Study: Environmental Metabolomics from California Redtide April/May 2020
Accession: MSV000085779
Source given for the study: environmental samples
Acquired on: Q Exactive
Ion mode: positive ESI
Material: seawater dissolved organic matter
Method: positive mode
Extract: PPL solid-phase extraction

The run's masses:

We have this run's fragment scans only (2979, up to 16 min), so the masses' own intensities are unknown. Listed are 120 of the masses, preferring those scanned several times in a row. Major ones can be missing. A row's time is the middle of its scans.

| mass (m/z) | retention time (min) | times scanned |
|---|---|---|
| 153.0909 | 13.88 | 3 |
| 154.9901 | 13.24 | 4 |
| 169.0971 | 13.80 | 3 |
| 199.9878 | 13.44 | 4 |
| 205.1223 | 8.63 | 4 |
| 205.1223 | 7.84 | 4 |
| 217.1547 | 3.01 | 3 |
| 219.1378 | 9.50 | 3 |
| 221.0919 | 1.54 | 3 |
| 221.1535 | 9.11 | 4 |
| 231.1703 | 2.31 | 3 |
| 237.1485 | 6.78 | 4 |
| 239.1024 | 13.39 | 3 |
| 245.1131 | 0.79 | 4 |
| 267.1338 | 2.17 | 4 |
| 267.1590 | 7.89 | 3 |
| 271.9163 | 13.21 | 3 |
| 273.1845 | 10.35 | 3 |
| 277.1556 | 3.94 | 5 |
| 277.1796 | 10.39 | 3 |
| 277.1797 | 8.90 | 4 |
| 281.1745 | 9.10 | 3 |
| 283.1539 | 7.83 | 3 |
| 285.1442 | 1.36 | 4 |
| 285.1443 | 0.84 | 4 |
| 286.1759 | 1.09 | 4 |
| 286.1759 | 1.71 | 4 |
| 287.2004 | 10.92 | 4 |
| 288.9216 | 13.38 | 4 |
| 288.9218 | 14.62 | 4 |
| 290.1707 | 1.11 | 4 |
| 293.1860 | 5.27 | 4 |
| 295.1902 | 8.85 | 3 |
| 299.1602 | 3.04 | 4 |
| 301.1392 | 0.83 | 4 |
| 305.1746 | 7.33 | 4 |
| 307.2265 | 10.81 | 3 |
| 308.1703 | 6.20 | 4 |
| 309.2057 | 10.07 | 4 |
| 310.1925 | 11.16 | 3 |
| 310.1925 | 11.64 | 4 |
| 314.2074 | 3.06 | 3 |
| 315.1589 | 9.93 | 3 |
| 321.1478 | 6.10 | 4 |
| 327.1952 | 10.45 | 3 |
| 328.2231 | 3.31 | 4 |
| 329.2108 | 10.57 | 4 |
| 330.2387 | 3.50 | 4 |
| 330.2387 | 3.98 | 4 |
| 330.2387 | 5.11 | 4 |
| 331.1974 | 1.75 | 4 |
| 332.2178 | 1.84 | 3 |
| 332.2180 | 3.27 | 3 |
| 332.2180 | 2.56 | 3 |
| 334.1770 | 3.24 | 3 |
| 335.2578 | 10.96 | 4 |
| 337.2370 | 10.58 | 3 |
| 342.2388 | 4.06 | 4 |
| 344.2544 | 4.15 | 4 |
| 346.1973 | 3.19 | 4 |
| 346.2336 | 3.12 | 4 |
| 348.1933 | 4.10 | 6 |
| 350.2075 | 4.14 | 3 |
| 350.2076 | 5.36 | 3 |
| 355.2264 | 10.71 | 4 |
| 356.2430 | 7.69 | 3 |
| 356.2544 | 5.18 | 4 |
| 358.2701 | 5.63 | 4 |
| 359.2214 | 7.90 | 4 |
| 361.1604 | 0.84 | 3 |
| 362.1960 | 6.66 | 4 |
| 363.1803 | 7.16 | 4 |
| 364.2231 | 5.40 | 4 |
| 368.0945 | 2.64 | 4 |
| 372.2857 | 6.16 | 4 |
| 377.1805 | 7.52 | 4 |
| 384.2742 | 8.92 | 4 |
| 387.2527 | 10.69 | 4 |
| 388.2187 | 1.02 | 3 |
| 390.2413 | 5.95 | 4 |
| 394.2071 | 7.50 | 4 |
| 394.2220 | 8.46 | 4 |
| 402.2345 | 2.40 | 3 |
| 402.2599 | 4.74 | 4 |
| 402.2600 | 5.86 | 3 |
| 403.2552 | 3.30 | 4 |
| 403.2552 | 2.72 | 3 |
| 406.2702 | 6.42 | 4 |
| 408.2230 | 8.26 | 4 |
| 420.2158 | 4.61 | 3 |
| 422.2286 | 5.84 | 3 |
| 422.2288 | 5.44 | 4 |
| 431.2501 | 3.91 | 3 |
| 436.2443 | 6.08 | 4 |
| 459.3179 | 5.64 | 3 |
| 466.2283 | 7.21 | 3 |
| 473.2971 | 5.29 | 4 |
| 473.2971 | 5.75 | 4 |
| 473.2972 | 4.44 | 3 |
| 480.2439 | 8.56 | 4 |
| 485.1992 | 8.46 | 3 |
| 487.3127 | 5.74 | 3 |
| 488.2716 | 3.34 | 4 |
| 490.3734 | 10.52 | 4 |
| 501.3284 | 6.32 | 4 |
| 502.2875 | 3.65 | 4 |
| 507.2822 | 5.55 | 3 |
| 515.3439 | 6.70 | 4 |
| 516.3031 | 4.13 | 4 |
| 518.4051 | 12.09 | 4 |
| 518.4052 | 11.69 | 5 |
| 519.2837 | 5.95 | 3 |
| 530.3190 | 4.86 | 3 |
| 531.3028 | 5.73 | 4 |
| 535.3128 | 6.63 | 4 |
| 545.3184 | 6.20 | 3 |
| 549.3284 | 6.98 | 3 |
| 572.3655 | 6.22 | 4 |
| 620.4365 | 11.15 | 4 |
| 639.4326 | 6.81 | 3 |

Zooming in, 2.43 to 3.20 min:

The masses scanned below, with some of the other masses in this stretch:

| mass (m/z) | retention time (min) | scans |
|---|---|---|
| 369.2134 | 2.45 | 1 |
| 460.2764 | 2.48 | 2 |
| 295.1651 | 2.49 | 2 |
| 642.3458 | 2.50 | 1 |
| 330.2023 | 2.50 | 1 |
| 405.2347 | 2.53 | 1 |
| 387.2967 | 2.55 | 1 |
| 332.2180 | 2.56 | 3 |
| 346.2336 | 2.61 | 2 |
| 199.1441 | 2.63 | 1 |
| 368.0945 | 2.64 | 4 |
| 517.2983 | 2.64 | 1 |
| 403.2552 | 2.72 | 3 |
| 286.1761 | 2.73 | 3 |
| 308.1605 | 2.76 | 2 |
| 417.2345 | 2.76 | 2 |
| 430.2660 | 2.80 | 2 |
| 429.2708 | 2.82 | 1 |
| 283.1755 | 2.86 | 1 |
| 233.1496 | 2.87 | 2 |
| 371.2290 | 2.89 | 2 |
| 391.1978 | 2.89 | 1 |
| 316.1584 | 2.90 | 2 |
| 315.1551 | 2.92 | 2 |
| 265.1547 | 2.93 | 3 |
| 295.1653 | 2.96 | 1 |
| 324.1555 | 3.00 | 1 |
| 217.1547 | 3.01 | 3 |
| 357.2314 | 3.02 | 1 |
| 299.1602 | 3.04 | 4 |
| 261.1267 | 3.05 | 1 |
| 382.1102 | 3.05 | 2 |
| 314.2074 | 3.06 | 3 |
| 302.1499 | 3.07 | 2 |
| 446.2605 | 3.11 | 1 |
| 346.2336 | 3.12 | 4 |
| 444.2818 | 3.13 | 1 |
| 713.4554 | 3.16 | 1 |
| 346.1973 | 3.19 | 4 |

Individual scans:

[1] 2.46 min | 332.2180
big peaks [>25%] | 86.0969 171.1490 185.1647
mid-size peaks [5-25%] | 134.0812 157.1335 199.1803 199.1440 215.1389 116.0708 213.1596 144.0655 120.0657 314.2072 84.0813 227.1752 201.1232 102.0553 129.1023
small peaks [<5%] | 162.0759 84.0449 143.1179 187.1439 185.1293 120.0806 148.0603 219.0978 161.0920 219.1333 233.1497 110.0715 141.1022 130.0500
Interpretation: Likely formula C15H29N3O5 ([M+H]+, ion C15H30N3O5+). Estimated probability 0.99.
Annotated peaks:
  m/z 84.0449 C4H6NO+
  m/z 84.0813 C5H10N+
  m/z 86.0969 C5H12N+
  m/z 102.0553 C4H8NO2+
  m/z 116.0708 C5H10NO2+
  m/z 120.0657 C4H10NO3+
  m/z 129.1023 C6H13N2O+
  m/z 134.0812 C5H12NO3+ (C10H18N2O2 lost)
  m/z 143.1179 C7H15N2O+ (C8H15NO4 lost)
  m/z 144.0655 C6H10NO3+ (C9H20N2O2 lost)
  m/z 157.1335 C8H17N2O+ (C7H13NO4 lost)
  m/z 162.0759 C6H12NO4+ (C9H18N2O lost)
  m/z 171.1490 C9H19N2O+ (C6H11NO4 lost)
  m/z 185.1647 C10H21N2O+ (C5H9NO4 lost)
  m/z 199.1440 C10H19N2O2+ (C5H11NO3 lost)
  m/z 199.1803 C11H23N2O+ (C4H7NO4 lost)
  m/z 201.1232 C9H17N2O3+ (C6H13NO2 lost)
  m/z 213.1596 C11H21N2O2+ (C4H9NO3 lost)
  m/z 215.1389 C10H19N2O3+ (C5H11NO2 lost)
  m/z 227.1752 C12H23N2O2+ (C3H7NO3 lost)
  m/z 314.2072 C15H28N3O4+ (H2O lost)

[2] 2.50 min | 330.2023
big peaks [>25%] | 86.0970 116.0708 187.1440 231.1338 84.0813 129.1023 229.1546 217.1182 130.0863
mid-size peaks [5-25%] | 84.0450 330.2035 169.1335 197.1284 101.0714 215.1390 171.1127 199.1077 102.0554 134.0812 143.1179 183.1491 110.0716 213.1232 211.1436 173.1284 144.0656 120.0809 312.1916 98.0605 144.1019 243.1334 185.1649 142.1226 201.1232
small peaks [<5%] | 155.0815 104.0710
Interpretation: Likely formula C15H27N3O5 ([M+H]+, ion C15H28N3O5+). Estimated probability 0.99.
Annotated peaks:
  m/z 84.0450 C4H6NO+
  m/z 84.0813 C5H10N+
  m/z 86.0970 C5H12N+
  m/z 98.0605 C5H8NO+
  m/z 101.0714 C4H9N2O+
  m/z 102.0554 C4H8NO2+
  m/z 104.0710 C4H10NO2+
  m/z 110.0716 C5H8N3+
  m/z 116.0708 C5H10NO2+
  m/z 120.0809 C8H10N+
  m/z 129.1023 C6H13N2O+
  m/z 130.0863 C6H12NO2+
  m/z 134.0812 C5H12NO3+ (C10H16N2O2 lost)
  m/z 142.1226 C8H16NO+ (C7H12N2O4 lost)
  m/z 143.1179 C7H15N2O+ (C8H13NO4 lost)
  m/z 144.0656 C6H10NO3+ (C9H18N2O2 lost)
  m/z 144.1019 C7H14NO2+ (C8H14N2O3 lost)
  m/z 155.0815 C7H11N2O2+ (C8H17NO3 lost)
  m/z 169.1335 C9H17N2O+ (C6H11NO4 lost)
  m/z 171.1127 C8H15N2O2+ (C7H13NO3 lost)
  m/z 173.1284 C8H17N2O2+ (C7H11NO3 lost)
  m/z 183.1491 C10H19N2O+ (C5H9NO4 lost)
  m/z 185.1649 C10H21N2O+ (C5H7NO4 lost)
  m/z 187.1440 C9H19N2O2+ (C6H9NO3 lost)
  m/z 197.1284 C10H17N2O2+ (C5H11NO3 lost)
  m/z 199.1077 C9H15N2O3+ (C6H13NO2 lost)
  m/z 201.1232 C9H17N2O3+ (C6H11NO2 lost)
  m/z 211.1436 C11H19N2O2+ (C4H9NO3 lost)
  m/z 213.1232 C10H17N2O3+ (C5H11NO2 lost)
  m/z 215.1390 C10H19N2O3+ (C5H9NO2 lost)
  m/z 217.1182 C9H17N2O4+ (C6H11NO lost)
  m/z 229.1546 C11H21N2O3+ (C4H7NO2 lost)
  m/z 231.1338 C10H19N2O4+ (C5H9NO lost)
  m/z 243.1334 C11H19N2O4+ (C4H9NO lost)
  m/z 312.1916 C15H26N3O4+ (H2O lost)
  m/z 330.2035 precursor

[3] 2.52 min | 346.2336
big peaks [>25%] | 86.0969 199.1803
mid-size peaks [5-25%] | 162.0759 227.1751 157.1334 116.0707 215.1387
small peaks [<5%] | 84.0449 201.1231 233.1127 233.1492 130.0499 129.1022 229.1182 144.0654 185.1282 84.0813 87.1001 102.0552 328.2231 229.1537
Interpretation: Likely formula C16H31N3O5 ([M+H]+, ion C16H32N3O5+). Estimated probability 0.99.
Annotated peaks:
  m/z 86.0969 C5H12N+
  m/z 116.0707 C5H10NO2+
  m/z 157.1334 C8H17N2O+ (C8H15NO4 lost)
  m/z 162.0759 C6H12NO4+ (C10H20N2O lost)
  m/z 199.1803 C11H23N2O+ (C5H9NO4 lost)
  m/z 215.1387 C10H19N2O3+ (C6H13NO2 lost)
  m/z 227.1751 C12H23N2O2+ (C4H9NO3 lost)

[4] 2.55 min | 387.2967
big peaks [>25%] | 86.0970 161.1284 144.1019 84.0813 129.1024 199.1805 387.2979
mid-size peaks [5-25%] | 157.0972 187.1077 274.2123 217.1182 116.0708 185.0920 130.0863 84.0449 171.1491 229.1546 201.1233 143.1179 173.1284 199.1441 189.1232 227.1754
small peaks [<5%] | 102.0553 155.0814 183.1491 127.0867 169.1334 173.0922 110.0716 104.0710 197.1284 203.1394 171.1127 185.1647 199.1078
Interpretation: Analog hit: isoleucylisoleucyllysine | CCC(C)C(N)C(=O)NC(C(=O)NC(CCCCN)C(=O)O)C(C)CC | [M+H]+ | delta +14.0157 | +CH2. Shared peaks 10, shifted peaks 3. Ion C19H39N4O4+, neutral C19H38N4O4. The link is tentative.
Annotated peaks:
  m/z 84.0449 C4H6NO+
  m/z 84.0813 C5H10N+
  m/z 86.0970 C5H12N+
  m/z 102.0553 C4H8NO2+
  m/z 110.0716 C5H8N3+
  m/z 116.0708 C5H10NO2+
  m/z 129.1024 C6H13N2O+
  m/z 130.0863 C6H12NO2+
  m/z 143.1179 C7H15N2O+
  m/z 144.1019 C7H14NO2+
  m/z 161.1284 C7H17N2O2+
  m/z 197.1284 C10H17N2O2+ (C9H22N2O2 lost)
  m/z 199.1805 C11H23N2O+ (C8H16N2O3 lost)
  m/z 227.1754 C12H23N2O2+ (C7H16N2O2 lost)
  m/z 274.2123 C13H28N3O3+ (C6H11NO lost)
  m/z 387.2979 precursor

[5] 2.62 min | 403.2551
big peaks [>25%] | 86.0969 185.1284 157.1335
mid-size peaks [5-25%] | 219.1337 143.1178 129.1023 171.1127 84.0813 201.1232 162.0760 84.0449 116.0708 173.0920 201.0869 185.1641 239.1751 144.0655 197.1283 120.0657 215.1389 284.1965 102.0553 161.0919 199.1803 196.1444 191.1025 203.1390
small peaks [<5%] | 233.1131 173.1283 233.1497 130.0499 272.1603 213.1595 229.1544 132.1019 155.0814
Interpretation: Likely formula C18H34N4O6 ([M+H]+, ion C18H35N4O6+). Estimated probability 0.93. Likely class: Polypeptides.
Annotated peaks:
  m/z 84.0449 C4H6NO+
  m/z 84.0813 C5H10N+
  m/z 86.0969 C5H12N+
  m/z 102.0553 C4H8NO2+
  m/z 116.0708 C5H10NO2+
  m/z 120.0657 C4H10NO3+
  m/z 129.1023 C6H13N2O+
  m/z 130.0499 C5H8NO3+
  m/z 143.1178 C7H15N2O+
  m/z 144.0655 C6H10NO3+
  m/z 157.1335 C8H17N2O+
  m/z 161.0919 C6H13N2O3+
  m/z 162.0760 C6H12NO4+
  m/z 171.1127 C8H15N2O2+
  m/z 173.0920 C7H13N2O3+
  m/z 173.1283 C8H17N2O2+
  m/z 185.1284 C9H17N2O2+
  m/z 185.1641 C10H21N2O+
  m/z 191.1025 C7H15N2O4+
  m/z 196.1444 C10H18N3O+
  m/z 197.1283 C10H17N2O2+
  m/z 199.1803 C11H23N2O+
  m/z 201.0869 C8H13N2O4+
  m/z 201.1232 C9H17N2O3+
  m/z 203.1390 C9H19N2O3+
  m/z 215.1389 C10H19N2O3+ (C8H16N2O3 lost)
  m/z 219.1337 C9H19N2O4+ (C9H16N2O2 lost)
  m/z 233.1131 C9H17N2O5+ (C9H18N2O lost)
  m/z 233.1497 C10H21N2O4+ (C8H14N2O2 lost)
  m/z 239.1751 C13H23N2O2+ (C5H12N2O4 lost)
  m/z 284.1965 C14H26N3O3+ (C4H9NO3 lost)

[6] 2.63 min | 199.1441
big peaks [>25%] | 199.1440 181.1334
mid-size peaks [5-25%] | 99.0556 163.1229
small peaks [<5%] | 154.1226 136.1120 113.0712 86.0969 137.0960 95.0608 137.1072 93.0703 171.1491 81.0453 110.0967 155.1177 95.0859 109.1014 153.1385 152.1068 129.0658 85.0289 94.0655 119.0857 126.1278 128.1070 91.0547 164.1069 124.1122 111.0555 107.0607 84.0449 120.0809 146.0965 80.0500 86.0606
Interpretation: Ion formula C10H19N2O2+; adduct and structure open. Estimated probability 0.99.
Annotated peaks:
  m/z 81.0453 C4H5N2+ (C6H14O2 lost)
  m/z 85.0289 C4H5O2+ (C6H14N2 lost)
  m/z 86.0969 C5H12N+ (C5H7NO2 lost)
  m/z 91.0547 C7H7+
  m/z 93.0703 C7H9+ (C3H10N2O2 lost)
  m/z 94.0655 C6H8N+ (C4H11NO2 lost)
  m/z 95.0608 C5H7N2+ (C5H12O2 lost)
  m/z 95.0859 C7H11+ (C3H8N2O2 lost)
  m/z 99.0556 C4H7N2O+ (C6H12O lost)
  m/z 109.1014 C8H13+ (C2H6N2O2 lost)
  m/z 110.0967 C7H12N+ (C3H7NO2 lost)
  m/z 113.0712 C5H9N2O+ (C5H10O lost)
  m/z 119.0857 C9H11+
  m/z 126.1278 C8H16N+ (C2H3NO2 lost)
  m/z 128.1070 C7H14NO+ (C3H5NO lost)
  m/z 129.0658 C5H9N2O2+ (C5H10 lost)
  m/z 136.1120 C9H14N+ (CH5NO2 lost)
  m/z 137.0960 C9H13O+ (CH6N2O lost)
  m/z 137.1072 C8H13N2+ (C2H6O2 lost)
  m/z 152.1068 C9H14NO+ (CH5NO lost)
  m/z 153.1385 C9H17N2+ (CH2O2 lost)
  m/z 154.1226 C9H16NO+ (CH3NO lost)
  m/z 155.1177 C8H15N2O+ (C2H4O lost)
  m/z 163.1229 C10H15N2+ (2 H2O lost)
  m/z 171.1491 C9H19N2O+ (CO lost)
  m/z 181.1334 C10H17N2O+ (H2O lost)
  m/z 199.1440 precursor

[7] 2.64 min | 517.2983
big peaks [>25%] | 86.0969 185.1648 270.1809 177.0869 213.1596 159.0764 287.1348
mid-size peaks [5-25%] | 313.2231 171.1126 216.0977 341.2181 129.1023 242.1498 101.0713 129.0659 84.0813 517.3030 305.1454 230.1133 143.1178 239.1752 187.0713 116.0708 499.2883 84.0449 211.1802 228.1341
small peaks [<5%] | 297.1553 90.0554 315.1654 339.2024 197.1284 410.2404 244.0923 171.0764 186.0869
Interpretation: Likely formula C22H40N6O8 ([M+H]+, ion C22H41N6O8+). Estimated probability 0.99.
Annotated peaks:
  m/z 84.0449 C4H6NO+
  m/z 84.0813 C5H10N+
  m/z 86.0969 C5H12N+
  m/z 90.0554 C3H8NO2+
  m/z 101.0713 C4H9N2O+
  m/z 116.0708 C5H10NO2+
  m/z 129.0659 C5H9N2O2+
  m/z 129.1023 C6H13N2O+
  m/z 143.1178 C7H15N2O+
  m/z 159.0764 C6H11N2O3+
  m/z 171.0764 C7H11N2O3+
  m/z 171.1126 C8H15N2O2+
  m/z 177.0869 C6H13N2O4+
  m/z 185.1648 C10H21N2O+
  m/z 186.0869 C7H12N3O3+
  m/z 187.0713 C7H11N2O4+
  m/z 197.1284 C10H17N2O2+
  m/z 211.1802 C12H23N2O+
  m/z 213.1596 C11H21N2O2+
  m/z 216.0977 C8H14N3O4+
  m/z 228.1341 C10H18N3O3+
  m/z 230.1133 C9H16N3O4+
  m/z 239.1752 C13H23N2O2+
  m/z 242.1498 C11H20N3O3+
  m/z 244.0923 C9H14N3O5+
  m/z 270.1809 C13H24N3O3+
  m/z 287.1348 C11H19N4O5+
  m/z 305.1454 C11H21N4O6+
  m/z 313.2231 C15H29N4O3+
  m/z 410.2404 C19H32N5O5+ (C3H9NO3 lost)
  m/z 499.2883 C22H39N6O7+ (H2O lost)
  m/z 517.3030 precursor

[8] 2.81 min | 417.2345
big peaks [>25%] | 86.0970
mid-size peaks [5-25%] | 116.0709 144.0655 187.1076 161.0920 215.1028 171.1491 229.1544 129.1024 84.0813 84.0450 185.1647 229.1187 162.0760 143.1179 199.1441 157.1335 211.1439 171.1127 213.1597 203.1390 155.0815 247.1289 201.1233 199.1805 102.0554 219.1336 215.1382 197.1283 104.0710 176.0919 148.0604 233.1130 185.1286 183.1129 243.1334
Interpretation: Likely formula C18H32N4O7 ([M+H]+, ion C18H33N4O7+). Estimated probability 0.90. Likely class: Polypeptides. This scan alone may not settle the call.
Annotated peaks:
  m/z 84.0450 C4H6NO+
  m/z 84.0813 C5H10N+
  m/z 86.0970 C5H12N+
  m/z 102.0554 C4H8NO2+
  m/z 104.0710 C4H10NO2+
  m/z 116.0709 C5H10NO2+
  m/z 129.1024 C6H13N2O+
  m/z 143.1179 C7H15N2O+
  m/z 144.0655 C6H10NO3+
  m/z 148.0604 C5H10NO4+
  m/z 155.0815 C7H11N2O2+
  m/z 157.1335 C8H17N2O+
  m/z 161.0920 C6H13N2O3+
  m/z 162.0760 C6H12NO4+
  m/z 171.1127 C8H15N2O2+
  m/z 171.1491 C9H19N2O+
  m/z 176.0919 C7H14NO4+
  m/z 183.1129 C9H15N2O2+
  m/z 185.1286 C9H17N2O2+
  m/z 185.1647 C10H21N2O+
  m/z 187.1076 C8H15N2O3+
  m/z 197.1283 C10H17N2O2+
  m/z 199.1441 C10H19N2O2+
  m/z 199.1805 C11H23N2O+
  m/z 201.1233 C9H17N2O3+
  m/z 203.1390 C9H19N2O3+
  m/z 211.1439 C11H19N2O2+
  m/z 213.1597 C11H21N2O2+
  m/z 215.1028 C9H15N2O4+
  m/z 219.1336 C9H19N2O4+ (C9H14N2O3 lost)
  m/z 229.1187 C10H17N2O4+ (C8H16N2O3 lost)
  m/z 229.1544 C11H21N2O3+ (C7H12N2O4 lost)
  m/z 233.1130 C9H17N2O5+ (C9H16N2O2 lost)
  m/z 243.1334 C11H19N2O4+ (C7H14N2O3 lost)
  m/z 247.1289 C10H19N2O5+ (C8H14N2O2 lost)

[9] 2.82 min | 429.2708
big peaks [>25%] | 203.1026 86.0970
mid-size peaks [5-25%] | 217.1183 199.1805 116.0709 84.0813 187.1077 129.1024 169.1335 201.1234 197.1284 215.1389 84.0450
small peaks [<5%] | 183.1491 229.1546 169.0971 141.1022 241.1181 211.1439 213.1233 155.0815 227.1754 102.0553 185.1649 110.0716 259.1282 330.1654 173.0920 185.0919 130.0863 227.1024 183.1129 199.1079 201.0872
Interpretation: Likely formula C20H36N4O6 ([M+H]+, ion C20H37N4O6+). Estimated probability 0.94. Likely class: Polypeptides.
Annotated peaks:
  m/z 84.0450 C4H6NO+
  m/z 84.0813 C5H10N+
  m/z 86.0970 C5H12N+
  m/z 116.0709 C5H10NO2+
  m/z 129.1024 C6H13N2O+
  m/z 141.1022 C7H13N2O+
  m/z 169.0971 C8H13N2O2+
  m/z 169.1335 C9H17N2O+
  m/z 183.1491 C10H19N2O+
  m/z 187.1077 C8H15N2O3+
  m/z 197.1284 C10H17N2O2+
  m/z 199.1805 C11H23N2O+
  m/z 201.1234 C9H17N2O3+
  m/z 203.1026 C8H15N2O4+
  m/z 215.1389 C10H19N2O3+
  m/z 217.1183 C9H17N2O4+
  m/z 229.1546 C11H21N2O3+
  m/z 241.1181 C11H17N2O4+ (C9H20N2O2 lost)

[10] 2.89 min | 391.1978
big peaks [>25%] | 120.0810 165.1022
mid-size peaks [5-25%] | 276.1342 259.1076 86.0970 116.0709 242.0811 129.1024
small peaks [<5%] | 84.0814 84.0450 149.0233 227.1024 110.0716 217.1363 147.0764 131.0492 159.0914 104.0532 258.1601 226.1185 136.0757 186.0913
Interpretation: [M+H]+ of C19H26N4O5; a weak lead is Phe-Gln-Pro, NC(=O)CCC(NC(=O)C(N)Cc1ccccc1)C(=O)N1CCCC1C(=O)O or something close to it. Estimated probability 0.66. Likely class: Carboxylic acids and derivatives.
Annotated peaks:
  m/z 84.0450 C4H6NO+
  m/z 84.0814 C5H10N+
  m/z 86.0970 C5H12N+
  m/z 116.0709 C5H10NO2+
  m/z 120.0810 C8H10N+
  m/z 129.1024 C6H13N2O+
  m/z 165.1022 C9H13N2O+
  m/z 242.0811 C14H12NO3+ (C5H15N3O2 lost)
  m/z 259.1076 C14H15N2O3+ (C5H12N2O2 lost)
  m/z 276.1342 C14H18N3O3+ (C5H9NO2 lost)

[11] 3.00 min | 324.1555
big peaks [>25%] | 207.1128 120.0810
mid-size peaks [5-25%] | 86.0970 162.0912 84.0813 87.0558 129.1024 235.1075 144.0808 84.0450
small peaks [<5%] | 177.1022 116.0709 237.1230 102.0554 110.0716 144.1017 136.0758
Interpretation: [M+H]+ of C15H21N3O5; a weak lead is Ser-Phe-Ala, CC(NC(=O)C(Cc1ccccc1)NC(=O)C(N)CO)C(=O)O or something close to it. Estimated probability 0.52. Likely class: Polypeptides.
Annotated peaks:
  m/z 84.0450 C4H6NO+
  m/z 84.0813 C5H10N+
  m/z 86.0970 C5H12N+
  m/z 87.0558 C3H7N2O+
  m/z 102.0554 C4H8NO2+
  m/z 116.0709 C5H10NO2+
  m/z 120.0810 C8H10N+
  m/z 129.1024 C6H13N2O+ (C9H9NO4 lost)
  m/z 144.0808 C10H10N+ (C5H12N2O5 lost)
  m/z 162.0912 C10H12NO+ (C5H10N2O4 lost)
  m/z 177.1022 C10H13N2O+ (C5H9NO4 lost)
  m/z 207.1128 C11H15N2O2+ (C4H7NO3 lost)
  m/z 235.1075 C12H15N2O3+ (C3H7NO2 lost)
  m/z 237.1230 C12H17N2O3+ (C3H5NO2 lost)
Ranked candidates for C15H21N3O5 [M+H]+:
  Ser-Phe-Ala, CC(NC(=O)C(Cc1ccccc1)NC(=O)C(N)CO)C(=O)O: 0.38
  something else: 0.62

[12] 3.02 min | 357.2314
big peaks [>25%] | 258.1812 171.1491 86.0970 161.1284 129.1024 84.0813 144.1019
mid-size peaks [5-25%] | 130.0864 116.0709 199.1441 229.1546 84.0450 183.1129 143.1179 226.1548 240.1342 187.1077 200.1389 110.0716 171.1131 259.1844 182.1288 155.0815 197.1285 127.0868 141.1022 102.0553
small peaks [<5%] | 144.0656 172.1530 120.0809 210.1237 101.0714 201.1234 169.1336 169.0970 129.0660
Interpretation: Fragments with one fitting formula: 171.1491 C9H19N2O+, 171.1131 C8H15N2O2+, 161.1284 C7H17N2O2+, 155.0815 C7H11N2O2+, 144.1019 C7H14NO2+, 143.1179 C7H15N2O+, 141.1022 C7H13N2O+, 130.0864 C6H12NO2+, 129.1024 C6H13N2O+, 127.0868 C6H11N2O+, 116.0709 C5H10NO2+, 110.0716 C5H8N3+, 102.0553 C4H8NO2+, 86.0970 C5H12N+, 84.0813 C5H10N+, 84.0450 C4H6NO+.

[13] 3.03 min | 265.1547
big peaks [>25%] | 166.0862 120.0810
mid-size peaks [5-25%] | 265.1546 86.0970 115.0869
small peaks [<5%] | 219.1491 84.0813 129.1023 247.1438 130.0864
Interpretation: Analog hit: Glycyl-L-phenylalanine | NCC(=O)NC(Cc1ccccc1)C(=O)O | [M+H]+ | delta +42.0470 | +C3H6. 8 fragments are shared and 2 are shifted. Formula C14H20N2O3, [M+H]+. Treat the relationship as a lead only.
Annotated peaks:
  m/z 84.0813 C5H10N+ (C9H11NO3 lost)
  m/z 86.0970 C5H12N+ (C9H9NO3 lost)
  m/z 120.0810 C8H10N+ (C6H11NO3 lost)
  m/z 129.1023 C6H13N2O+ (C8H8O2 lost)
  m/z 166.0862 C9H12NO2+ (C5H9NO lost)
  m/z 219.1491 C13H19N2O+ (CH2O2 lost)
  m/z 247.1438 C14H19N2O2+ (H2O lost)
  m/z 265.1546 precursor

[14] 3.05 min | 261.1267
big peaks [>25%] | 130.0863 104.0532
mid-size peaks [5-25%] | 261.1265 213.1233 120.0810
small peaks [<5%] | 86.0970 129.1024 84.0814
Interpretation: Likely formula C11H20N2O3S ([M+H]+, ion C11H21N2O3S+). Estimated probability 0.90.
Annotated peaks:
  m/z 104.0532 C4H10NS+ (C7H11NO3 lost)
  m/z 120.0810 C8H10N+
  m/z 130.0863 C6H12NO2+ (C5H9NOS lost)
  m/z 213.1233 C10H17N2O3+ (CH4S lost)
  m/z 261.1265 precursor

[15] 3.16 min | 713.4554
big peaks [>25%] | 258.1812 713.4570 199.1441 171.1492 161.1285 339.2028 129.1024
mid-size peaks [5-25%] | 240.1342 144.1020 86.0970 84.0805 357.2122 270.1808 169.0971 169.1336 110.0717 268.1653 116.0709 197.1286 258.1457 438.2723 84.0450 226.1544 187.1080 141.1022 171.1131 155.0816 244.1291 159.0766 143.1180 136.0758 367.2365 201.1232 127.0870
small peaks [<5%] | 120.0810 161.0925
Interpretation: Fragments with one fitting formula: 171.1492 C9H19N2O+, 171.1131 C8H15N2O2+, 169.1336 C9H17N2O+, 169.0971 C8H13N2O2+, 161.1285 C7H17N2O2+, 159.0766 C6H11N2O3+, 155.0816 C7H11N2O2+, 144.1020 C7H14NO2+, 143.1180 C7H15N2O+, 141.1022 C7H13N2O+, 136.0758 C8H10NO+, 129.1024 C6H13N2O+, 127.0870 C6H11N2O+, 116.0709 C5H10NO2+, 110.0717 C5H8N3+, 86.0970 C5H12N+, 84.0805 C5H10N+, 84.0450 C4H6NO+.

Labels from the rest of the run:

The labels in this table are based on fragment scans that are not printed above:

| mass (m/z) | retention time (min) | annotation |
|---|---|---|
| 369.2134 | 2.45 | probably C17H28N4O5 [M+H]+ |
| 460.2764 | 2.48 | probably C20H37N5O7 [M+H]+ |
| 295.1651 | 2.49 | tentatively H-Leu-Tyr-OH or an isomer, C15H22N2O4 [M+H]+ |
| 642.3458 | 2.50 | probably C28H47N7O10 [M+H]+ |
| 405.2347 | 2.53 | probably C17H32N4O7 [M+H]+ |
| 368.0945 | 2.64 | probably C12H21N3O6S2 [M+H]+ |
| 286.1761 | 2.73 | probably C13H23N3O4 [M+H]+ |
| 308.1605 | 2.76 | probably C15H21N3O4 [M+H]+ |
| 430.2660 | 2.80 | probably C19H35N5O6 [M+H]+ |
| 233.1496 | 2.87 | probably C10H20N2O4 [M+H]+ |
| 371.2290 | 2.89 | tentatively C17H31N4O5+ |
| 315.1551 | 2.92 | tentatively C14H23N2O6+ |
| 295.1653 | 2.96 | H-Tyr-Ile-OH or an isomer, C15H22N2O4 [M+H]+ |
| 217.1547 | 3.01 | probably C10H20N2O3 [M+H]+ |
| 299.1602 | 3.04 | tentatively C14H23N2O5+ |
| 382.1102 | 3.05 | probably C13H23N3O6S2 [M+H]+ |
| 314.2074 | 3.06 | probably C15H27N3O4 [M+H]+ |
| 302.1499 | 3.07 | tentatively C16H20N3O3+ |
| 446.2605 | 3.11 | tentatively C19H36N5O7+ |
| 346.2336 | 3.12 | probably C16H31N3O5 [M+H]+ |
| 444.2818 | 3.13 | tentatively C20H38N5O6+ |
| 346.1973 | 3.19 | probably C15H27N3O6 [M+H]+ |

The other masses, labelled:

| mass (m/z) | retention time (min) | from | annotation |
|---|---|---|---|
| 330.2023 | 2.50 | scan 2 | probably C15H27N3O5 [M+H]+ |
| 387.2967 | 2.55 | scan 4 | probably C19H38N4O4 [M+H]+ |
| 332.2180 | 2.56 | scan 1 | probably C15H29N3O5 [M+H]+ |
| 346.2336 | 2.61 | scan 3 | probably C16H31N3O5 [M+H]+ |
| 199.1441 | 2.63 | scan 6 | C10H19N2O2+ |
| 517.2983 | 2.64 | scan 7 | probably C22H40N6O8 [M+H]+ |
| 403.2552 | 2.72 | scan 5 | probably C18H34N4O6 [M+H]+ |
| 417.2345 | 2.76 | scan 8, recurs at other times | probably C18H32N4O7 [M+H]+ (perhaps background, or a peak's tail) |
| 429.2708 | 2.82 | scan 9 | probably C20H36N4O6 [M+H]+ |
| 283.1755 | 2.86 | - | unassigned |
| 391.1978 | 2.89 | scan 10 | tentatively Phe-Gln-Pro or an isomer, C19H26N4O5 [M+H]+ |
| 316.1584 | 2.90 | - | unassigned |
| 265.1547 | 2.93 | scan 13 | probably C14H20N2O3 [M+H]+ |
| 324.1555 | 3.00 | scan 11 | tentatively Ser-Phe-Ala or an isomer, C15H21N3O5 [M+H]+ |
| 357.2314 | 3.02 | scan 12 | unassigned |
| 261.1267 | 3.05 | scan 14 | probably C11H20N2O3S [M+H]+ |
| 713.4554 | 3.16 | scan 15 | unassigned |